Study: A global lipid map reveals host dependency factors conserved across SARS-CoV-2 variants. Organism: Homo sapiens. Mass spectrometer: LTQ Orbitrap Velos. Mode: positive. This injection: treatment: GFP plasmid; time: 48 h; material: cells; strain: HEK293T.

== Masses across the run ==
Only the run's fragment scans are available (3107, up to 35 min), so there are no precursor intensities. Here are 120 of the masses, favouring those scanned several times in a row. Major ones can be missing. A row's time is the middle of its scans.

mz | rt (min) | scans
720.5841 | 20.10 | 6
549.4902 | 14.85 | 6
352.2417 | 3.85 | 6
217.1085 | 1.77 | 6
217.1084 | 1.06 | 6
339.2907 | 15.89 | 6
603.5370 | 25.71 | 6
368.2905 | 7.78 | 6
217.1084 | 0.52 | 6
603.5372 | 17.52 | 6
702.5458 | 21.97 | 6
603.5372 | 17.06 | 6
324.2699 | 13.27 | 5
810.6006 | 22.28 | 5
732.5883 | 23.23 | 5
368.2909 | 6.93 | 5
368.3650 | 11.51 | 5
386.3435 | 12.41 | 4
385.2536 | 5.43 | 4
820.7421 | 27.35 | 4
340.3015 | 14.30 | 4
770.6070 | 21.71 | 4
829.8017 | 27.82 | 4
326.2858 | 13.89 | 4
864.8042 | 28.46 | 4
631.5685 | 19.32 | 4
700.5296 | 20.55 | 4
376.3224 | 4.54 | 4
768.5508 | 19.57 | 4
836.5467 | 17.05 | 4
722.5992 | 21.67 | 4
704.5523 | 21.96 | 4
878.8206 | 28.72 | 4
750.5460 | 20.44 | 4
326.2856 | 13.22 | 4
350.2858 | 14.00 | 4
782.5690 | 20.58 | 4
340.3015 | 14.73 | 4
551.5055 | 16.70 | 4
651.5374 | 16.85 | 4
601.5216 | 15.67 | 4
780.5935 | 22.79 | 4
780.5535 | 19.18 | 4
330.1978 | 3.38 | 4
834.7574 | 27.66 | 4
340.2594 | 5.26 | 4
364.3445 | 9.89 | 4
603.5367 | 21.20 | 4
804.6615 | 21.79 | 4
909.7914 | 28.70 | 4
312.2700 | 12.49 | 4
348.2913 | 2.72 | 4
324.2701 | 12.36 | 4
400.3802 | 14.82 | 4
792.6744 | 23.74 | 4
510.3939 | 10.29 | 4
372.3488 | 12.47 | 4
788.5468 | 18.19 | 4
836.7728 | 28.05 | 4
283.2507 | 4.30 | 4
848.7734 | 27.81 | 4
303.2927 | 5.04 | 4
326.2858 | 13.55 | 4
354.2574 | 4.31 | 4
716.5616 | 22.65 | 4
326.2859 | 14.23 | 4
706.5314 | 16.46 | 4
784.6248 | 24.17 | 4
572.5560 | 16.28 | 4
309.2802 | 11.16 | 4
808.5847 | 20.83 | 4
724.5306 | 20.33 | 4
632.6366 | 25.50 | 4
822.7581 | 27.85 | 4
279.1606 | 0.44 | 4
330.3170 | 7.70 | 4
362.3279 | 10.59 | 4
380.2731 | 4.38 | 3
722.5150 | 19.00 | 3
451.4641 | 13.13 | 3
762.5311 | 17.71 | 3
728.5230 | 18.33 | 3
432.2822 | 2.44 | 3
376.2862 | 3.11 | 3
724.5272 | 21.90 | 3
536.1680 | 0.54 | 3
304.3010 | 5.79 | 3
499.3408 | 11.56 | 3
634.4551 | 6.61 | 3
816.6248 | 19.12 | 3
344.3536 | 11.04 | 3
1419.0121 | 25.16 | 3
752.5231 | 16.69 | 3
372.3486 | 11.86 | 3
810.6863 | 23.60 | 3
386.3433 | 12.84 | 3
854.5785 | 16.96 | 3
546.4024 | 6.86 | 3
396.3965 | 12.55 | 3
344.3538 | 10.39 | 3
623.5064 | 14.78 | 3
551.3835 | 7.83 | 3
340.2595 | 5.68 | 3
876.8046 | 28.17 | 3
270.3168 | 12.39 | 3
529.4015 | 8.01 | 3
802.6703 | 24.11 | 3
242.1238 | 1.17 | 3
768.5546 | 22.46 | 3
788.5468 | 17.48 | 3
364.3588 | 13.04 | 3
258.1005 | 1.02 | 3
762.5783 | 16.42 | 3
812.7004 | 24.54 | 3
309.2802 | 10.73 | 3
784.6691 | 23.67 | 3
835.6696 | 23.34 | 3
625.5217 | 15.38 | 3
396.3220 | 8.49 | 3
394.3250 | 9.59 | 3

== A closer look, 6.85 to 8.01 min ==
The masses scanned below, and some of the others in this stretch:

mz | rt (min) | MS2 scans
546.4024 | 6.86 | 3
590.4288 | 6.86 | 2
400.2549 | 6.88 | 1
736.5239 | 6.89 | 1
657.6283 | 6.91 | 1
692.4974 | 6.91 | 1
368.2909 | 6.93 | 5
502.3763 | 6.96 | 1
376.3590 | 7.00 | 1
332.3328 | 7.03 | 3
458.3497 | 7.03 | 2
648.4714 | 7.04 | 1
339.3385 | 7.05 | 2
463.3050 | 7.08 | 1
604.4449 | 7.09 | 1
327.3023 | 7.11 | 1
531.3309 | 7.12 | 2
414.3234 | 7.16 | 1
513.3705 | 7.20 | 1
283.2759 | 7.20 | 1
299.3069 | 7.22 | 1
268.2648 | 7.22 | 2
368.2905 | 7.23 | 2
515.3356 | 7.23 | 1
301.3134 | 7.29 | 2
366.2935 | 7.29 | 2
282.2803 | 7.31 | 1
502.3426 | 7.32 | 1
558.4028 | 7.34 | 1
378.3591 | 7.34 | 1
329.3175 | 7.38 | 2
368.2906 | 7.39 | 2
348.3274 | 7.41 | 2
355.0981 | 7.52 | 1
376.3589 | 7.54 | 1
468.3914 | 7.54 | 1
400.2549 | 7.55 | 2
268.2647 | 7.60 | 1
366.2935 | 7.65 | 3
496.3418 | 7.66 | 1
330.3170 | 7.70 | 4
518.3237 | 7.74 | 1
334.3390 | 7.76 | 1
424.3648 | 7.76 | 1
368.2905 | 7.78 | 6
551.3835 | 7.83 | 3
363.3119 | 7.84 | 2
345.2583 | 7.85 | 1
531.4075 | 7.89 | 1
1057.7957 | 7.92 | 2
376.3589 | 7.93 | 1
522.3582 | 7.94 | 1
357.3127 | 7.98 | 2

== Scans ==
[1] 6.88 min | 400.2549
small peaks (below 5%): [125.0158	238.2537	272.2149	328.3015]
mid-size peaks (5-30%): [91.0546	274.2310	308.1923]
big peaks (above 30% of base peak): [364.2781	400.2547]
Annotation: Neutral losses: HCl to 364.2781. Fragment formulas: 364.2781 C23H39ClN+, 308.1923 C16H32Cl2N+, 91.0546 C7H7+. Likely formula C23H39Cl2N ([M+H]+, ion C23H40Cl2N+).

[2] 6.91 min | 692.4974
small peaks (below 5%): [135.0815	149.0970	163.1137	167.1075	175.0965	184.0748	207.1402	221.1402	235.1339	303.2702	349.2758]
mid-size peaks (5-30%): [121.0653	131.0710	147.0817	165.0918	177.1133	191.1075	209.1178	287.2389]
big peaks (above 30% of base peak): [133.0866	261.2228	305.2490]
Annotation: Fragments: 305.2490 C20H33O2+, 261.2228 C18H29O+, 177.1133 C8H17O4+, 133.0866 C6H13O3+. Likely formula C36H66O11 ([M+NH4]+, ion C36H70NO11+).
Possible structures for C36H66O11 [M+NH4]+ (probability): CCCCCCCCCCc1ccc(OCCOCCOCCOCCOCCOCCOCCOCCOCCOCCO)cc1 (in silico): 19% | CCCCCCCCCCc1ccccc1OCCOCCOCCOCCOCCOCCOCCOCCOCCOCCO: 4% | none of these: 77%

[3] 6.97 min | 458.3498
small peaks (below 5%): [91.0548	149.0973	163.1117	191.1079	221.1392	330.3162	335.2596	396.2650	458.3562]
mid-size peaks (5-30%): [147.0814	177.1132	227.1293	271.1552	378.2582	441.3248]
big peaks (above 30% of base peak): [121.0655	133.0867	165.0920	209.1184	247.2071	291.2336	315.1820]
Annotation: Peaks explained: 315.1820 C16H27O6+, 247.2071 C17H27O+, 227.1293 C12H19O4+, 209.1184 C12H17O3+, 165.0920 C10H13O2+, 121.0655 C8H9O+. Likely formula C25H44O6 ([M+NH4]+, ion C25H48NO6+). Class: Benzene and substituted derivatives.
Possible structures for C25H44O6 [M+NH4]+ (probability): CCCCCCC(C)(C)c1ccc(OCCOCCOCCOCCOCCO)cc1: 43% | CCCCCCCCCc1ccc(OCCOCCOCCOCCOCCO)cc1: 11% | CCCCCC(C)(CC)c1ccc(OCCOCCOCCOCCOCCO)cc1: 4% | CCC(C)CCC(CC)c1ccc(OCCOCCOCCOCCOCCO)cc1: 4% | none of these: 38%

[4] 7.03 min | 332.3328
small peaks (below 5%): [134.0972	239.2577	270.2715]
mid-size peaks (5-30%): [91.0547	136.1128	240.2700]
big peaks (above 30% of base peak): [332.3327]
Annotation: Assigned product ions: 240.2700 C16H34N+, 136.1128 C9H14N+, 91.0547 C7H7+. The ion is C23H42N+.

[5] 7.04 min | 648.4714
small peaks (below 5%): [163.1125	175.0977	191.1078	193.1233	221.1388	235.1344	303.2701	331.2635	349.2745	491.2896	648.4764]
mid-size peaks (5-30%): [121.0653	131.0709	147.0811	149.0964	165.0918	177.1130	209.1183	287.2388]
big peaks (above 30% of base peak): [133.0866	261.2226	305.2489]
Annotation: Assigned ions: 305.2489 C20H33O2+, 261.2226 C18H29O+. Likely formula C34H62O10 ([M+NH4]+, ion C34H66NO10+).
Possible structures for C34H62O10 [M+NH4]+ (probability): CCCCCCCCCCc1ccc(OCCOCCOCCOCCOCCOCCOCCOCCOCCO)cc1 (in silico): 15% | none of these: 85%

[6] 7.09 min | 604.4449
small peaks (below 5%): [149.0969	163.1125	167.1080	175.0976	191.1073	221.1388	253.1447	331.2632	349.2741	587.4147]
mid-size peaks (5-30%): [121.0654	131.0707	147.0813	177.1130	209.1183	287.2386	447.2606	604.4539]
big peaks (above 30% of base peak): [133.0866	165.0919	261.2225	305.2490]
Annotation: Assigned ions: 305.2490 C20H33O2+, 261.2225 C18H29O+, 165.0919 C10H13O2+, 121.0654 C8H9O+. Likely formula C32H58O9 ([M+NH4]+, ion C32H62NO9+).
Possible structures for C32H58O9 [M+NH4]+ (probability): CCCCCCCCCCc1ccc(OCCOCCOCCOCCOCCOCCOCCOCCO)cc1 (in silico): 7% | CCCCCCCC(C)(C)c1ccc(OCCOCCOCCOCCOCCOCCOCCOCCO)cc1 (in silico): 4% | none of these: 89%

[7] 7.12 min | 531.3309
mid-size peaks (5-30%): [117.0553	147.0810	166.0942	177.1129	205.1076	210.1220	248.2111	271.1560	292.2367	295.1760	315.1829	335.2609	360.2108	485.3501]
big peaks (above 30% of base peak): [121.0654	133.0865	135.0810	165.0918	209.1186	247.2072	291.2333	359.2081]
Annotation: By mass alone: 165.0918 C10H13O2+, 135.0810 C9H11O+, 133.0865 C6H13O3+, 121.0654 C8H9O+, 117.0553 C5H9O3+. Commonly read as 133.0865 (polyethylene glycol unit), though other structures fit. No formula scored well. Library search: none.

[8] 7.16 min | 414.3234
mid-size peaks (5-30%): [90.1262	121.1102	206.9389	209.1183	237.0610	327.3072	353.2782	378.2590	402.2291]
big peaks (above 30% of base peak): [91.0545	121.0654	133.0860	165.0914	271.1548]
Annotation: Assigned ions: 271.1548 C14H23O5+, 209.1183 C12H17O3+, 165.0914 C10H13O2+, 121.0654 C8H9O+, 91.0545 C7H7+. Likely formula C23H40O5 ([M+NH4]+, ion C23H44NO5+).
Possible structures for C23H40O5 [M+NH4]+ (probability): CCCCCCC(C)(C)c1ccc(OCCOCCOCCOCCO)cc1: 18% | none of these: 82%

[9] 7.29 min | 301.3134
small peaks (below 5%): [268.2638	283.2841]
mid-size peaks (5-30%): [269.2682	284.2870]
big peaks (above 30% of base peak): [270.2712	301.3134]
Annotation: Neutral losses: NH3 to 284.2870, CH5N to 270.2712. No formula scored well. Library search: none.

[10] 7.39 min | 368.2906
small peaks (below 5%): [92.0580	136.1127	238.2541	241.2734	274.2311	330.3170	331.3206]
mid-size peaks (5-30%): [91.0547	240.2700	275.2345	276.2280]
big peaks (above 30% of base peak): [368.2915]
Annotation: By mass alone: 136.1127 C9H14N+, 91.0547 C7H7+. Commonly read as 91.0547 (benzyl or tropylium), though other structures fit. No formula scored well. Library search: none.

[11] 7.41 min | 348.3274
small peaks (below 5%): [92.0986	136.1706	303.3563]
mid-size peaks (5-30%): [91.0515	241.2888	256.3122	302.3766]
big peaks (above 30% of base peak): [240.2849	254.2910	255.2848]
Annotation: Ion formula probably C23H42NO+. Much of the strong signal is not assigned to this ion.

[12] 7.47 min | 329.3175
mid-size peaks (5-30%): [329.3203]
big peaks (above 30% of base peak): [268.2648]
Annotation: The ion is C19H41N2O2+.
Possible structures for C19H40N2O2 [M+H]+ (probability): N,N-dimethyl-3-(tetradecanoylamino)propan-1-amine oxide, CCCCCCCCCCCCCC(=O)NCCC[N+](C)(C)[O-]: 37% | none of these: 63%

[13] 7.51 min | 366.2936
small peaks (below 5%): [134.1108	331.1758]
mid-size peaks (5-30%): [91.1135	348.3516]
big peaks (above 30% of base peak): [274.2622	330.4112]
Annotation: The ion is C23H41ClN+. A better scan would help confirm this. Much of the strong signal is not assigned to this ion.

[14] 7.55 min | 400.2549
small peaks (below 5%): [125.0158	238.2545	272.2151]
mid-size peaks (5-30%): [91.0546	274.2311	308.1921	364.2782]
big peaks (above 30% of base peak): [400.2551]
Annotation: Neutral losses: HCl to 364.2782. Assigned product ions: 364.2782 C23H39ClN+, 308.1921 C16H32Cl2N+, 274.2311 C16H33ClN+, 91.0546 C7H7+. Likely formula C23H39Cl2N ([M+H]+, ion C23H40Cl2N+).

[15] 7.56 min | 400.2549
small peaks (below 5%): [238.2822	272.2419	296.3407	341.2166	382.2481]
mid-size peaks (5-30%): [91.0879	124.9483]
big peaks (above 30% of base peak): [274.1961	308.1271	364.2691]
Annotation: The ion is C23H40Cl2N+. A better scan would help confirm this. Much of the strong signal is not assigned to this ion.

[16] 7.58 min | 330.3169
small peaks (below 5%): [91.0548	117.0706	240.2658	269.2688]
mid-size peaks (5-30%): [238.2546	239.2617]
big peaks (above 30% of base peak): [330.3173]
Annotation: Peaks explained: 238.2546 C16H32N+, 117.0706 C9H9+. Ion formula probably C23H40N+.

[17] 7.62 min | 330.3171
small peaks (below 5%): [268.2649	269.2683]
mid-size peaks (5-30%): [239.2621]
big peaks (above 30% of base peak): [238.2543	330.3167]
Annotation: Likely formula C23H40N ([M]+, ion C23H40N+).
Possible structures for C23H40N [M]+ (probability): benzyl-dimethyl-tetradec-1-enylazanium, CCCCCCCCCCCCC=C[N+](C)(C)Cc1ccccc1: 16% | none of these: 84%

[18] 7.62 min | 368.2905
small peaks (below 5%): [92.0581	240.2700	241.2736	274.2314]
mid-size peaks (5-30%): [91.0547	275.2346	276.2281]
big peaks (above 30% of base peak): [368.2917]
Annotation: Likely formula C23H41ClN ([M]+, ion C23H41ClN+). Class: Benzene and substituted derivatives. What was isolated is the M+2 isotope of that ion.

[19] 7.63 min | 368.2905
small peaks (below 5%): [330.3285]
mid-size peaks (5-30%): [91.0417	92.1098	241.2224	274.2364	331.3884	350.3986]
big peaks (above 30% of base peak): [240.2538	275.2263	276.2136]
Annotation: Ion formula probably C23H41ClN+. What was isolated is the M+2 isotope of that ion.

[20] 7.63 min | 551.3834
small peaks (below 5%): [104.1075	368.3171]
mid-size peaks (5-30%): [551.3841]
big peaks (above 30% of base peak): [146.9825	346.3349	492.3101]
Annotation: Neutral losses: C3H9N to 492.3101. Ion formula probably C32H52N2NaO4+. This ion alone may not settle the call.

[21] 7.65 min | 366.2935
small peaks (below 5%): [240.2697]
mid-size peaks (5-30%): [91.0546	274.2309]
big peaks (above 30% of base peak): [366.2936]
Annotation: Assigned ions: 274.2309 C16H33ClN+, 240.2697 C16H34N+, 91.0546 C7H7+. Likely formula C23H41ClN ([M]+, ion C23H41ClN+). Class: Benzene and substituted derivatives.
Possible structures for C23H41ClN [M]+ (probability): CCCCCCCCCCCCCC(Cl)[N+](C)(C)Cc1ccccc1 (in silico): 11% | CCCCCCCCCCCCC(Cl)C[N+](C)(C)Cc1ccccc1 (in silico): 4% | none of these: 85%

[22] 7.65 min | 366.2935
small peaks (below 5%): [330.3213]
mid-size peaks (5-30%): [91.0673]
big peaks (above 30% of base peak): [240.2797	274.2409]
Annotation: The ion is C23H41ClN+. A better scan would help confirm this.

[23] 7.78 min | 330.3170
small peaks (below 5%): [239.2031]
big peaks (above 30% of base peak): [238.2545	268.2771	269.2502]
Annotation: Ion formula probably C23H40N+. A better scan would help confirm this. Much of the strong signal is not assigned to this ion.

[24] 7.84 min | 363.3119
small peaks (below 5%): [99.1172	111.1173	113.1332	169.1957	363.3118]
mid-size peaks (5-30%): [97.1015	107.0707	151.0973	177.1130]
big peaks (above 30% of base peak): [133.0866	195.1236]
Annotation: Fragment formulas: 195.1236 C8H19O5+, 151.0973 C6H15O4+. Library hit: 3,6,9,12-Tetraoxatetracosan-1-ol; C20H42O5; [M+H]+; CCCCCCCCCCCCOCCOCCOCCOCCO. Chain isomers are possible.

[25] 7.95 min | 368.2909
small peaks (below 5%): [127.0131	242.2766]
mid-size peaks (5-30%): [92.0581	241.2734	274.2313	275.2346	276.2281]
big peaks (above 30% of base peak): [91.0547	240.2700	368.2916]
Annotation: Ion formula probably C23H41ClN+. What was isolated is the M+2 isotope of that ion.

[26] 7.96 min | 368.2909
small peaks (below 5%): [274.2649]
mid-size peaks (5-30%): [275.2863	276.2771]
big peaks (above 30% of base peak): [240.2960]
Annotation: Ion formula probably C23H41ClN+. What was isolated is the M+2 isotope of that ion.

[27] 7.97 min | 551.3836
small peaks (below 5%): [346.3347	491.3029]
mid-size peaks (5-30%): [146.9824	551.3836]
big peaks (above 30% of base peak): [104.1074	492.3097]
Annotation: Neutral losses: C3H9N to 492.3097. Ion formula probably C32H52N2NaO4+. This ion alone may not settle the call.

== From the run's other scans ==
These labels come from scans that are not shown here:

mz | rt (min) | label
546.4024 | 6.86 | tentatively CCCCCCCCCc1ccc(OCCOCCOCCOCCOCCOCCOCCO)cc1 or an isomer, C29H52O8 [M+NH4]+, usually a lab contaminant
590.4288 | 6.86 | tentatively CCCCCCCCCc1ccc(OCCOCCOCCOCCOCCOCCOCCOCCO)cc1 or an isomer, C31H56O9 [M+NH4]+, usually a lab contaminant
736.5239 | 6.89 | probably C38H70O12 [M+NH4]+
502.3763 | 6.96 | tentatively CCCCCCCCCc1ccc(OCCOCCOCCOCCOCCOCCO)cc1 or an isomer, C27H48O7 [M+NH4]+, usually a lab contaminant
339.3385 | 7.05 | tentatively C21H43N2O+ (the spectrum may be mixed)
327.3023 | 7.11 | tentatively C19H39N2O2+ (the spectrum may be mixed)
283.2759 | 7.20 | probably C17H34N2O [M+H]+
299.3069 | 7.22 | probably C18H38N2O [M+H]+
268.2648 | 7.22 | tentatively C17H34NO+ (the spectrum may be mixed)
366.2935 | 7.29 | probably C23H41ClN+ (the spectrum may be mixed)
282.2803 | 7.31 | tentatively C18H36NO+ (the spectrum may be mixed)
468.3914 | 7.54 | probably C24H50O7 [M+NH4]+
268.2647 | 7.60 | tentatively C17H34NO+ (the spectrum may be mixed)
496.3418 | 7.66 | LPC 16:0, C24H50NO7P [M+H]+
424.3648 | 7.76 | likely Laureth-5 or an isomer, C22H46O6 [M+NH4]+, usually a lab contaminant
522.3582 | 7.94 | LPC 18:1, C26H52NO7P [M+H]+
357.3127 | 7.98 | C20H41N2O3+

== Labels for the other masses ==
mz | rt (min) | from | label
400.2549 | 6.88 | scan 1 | probably C23H39Cl2N [M+H]+
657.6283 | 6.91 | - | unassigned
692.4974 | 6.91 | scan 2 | probably C36H66O11 [M+NH4]+
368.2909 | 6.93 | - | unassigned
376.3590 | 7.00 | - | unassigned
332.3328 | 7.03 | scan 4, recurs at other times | C23H42N+ (perhaps background, or a peak's tail)
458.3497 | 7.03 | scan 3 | probably C25H44O6 [M+NH4]+, in a PEG-type series, so probably a contaminant
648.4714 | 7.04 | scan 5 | probably C34H62O10 [M+NH4]+
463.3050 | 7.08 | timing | probably [M+Na]+ of the molecule that gives 458.3497 (C25H44O6), in a PEG-type series, so probably a contaminant
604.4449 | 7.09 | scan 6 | probably C32H58O9 [M+NH4]+
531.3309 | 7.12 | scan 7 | unassigned
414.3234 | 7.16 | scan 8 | probably C23H40O5 [M+NH4]+, in a PEG-type series, so probably a contaminant
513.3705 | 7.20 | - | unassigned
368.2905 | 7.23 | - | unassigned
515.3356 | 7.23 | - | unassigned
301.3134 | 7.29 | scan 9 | unassigned
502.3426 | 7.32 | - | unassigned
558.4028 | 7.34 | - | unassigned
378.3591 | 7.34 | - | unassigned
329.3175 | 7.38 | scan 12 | C19H41N2O2+
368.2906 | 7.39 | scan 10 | unassigned
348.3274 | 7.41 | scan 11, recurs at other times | tentatively C23H42NO+ (the spectrum may be mixed) (perhaps background, or a peak's tail)
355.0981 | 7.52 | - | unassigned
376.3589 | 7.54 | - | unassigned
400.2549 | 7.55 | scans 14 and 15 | probably C23H39Cl2N [M+H]+
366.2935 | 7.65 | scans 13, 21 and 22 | probably C23H41ClN [M]+
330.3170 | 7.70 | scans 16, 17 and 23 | probably C23H40N [M]+
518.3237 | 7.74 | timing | probably [M+Na]+ of the molecule that gives 496.3418 (LPC 16:0)
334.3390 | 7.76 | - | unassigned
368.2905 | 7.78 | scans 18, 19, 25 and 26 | perhaps an isotope peak of C23H41ClN+
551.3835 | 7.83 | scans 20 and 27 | tentatively C32H52N2NaO4+
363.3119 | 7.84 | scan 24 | putatively 3,6,9,12-Tetraoxatetracosan-1-ol or an isomer, C20H42O5 [M+H]+, usually a lab contaminant
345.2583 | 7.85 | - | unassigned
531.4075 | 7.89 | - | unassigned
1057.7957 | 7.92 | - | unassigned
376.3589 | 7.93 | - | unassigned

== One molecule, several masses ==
- At 7.03 min, 2 masses probably come from one molecule, C25H44O6, in a PEG-type series, so probably a contaminant: 458.3497 [M+NH4]+ and 463.3050 [M+Na]+.
- At 7.66 min, 2 masses probably come from one molecule, LPC 16:0 (C24H50NO7P): 496.3418 [M+H]+ and 518.3237 [M+Na]+.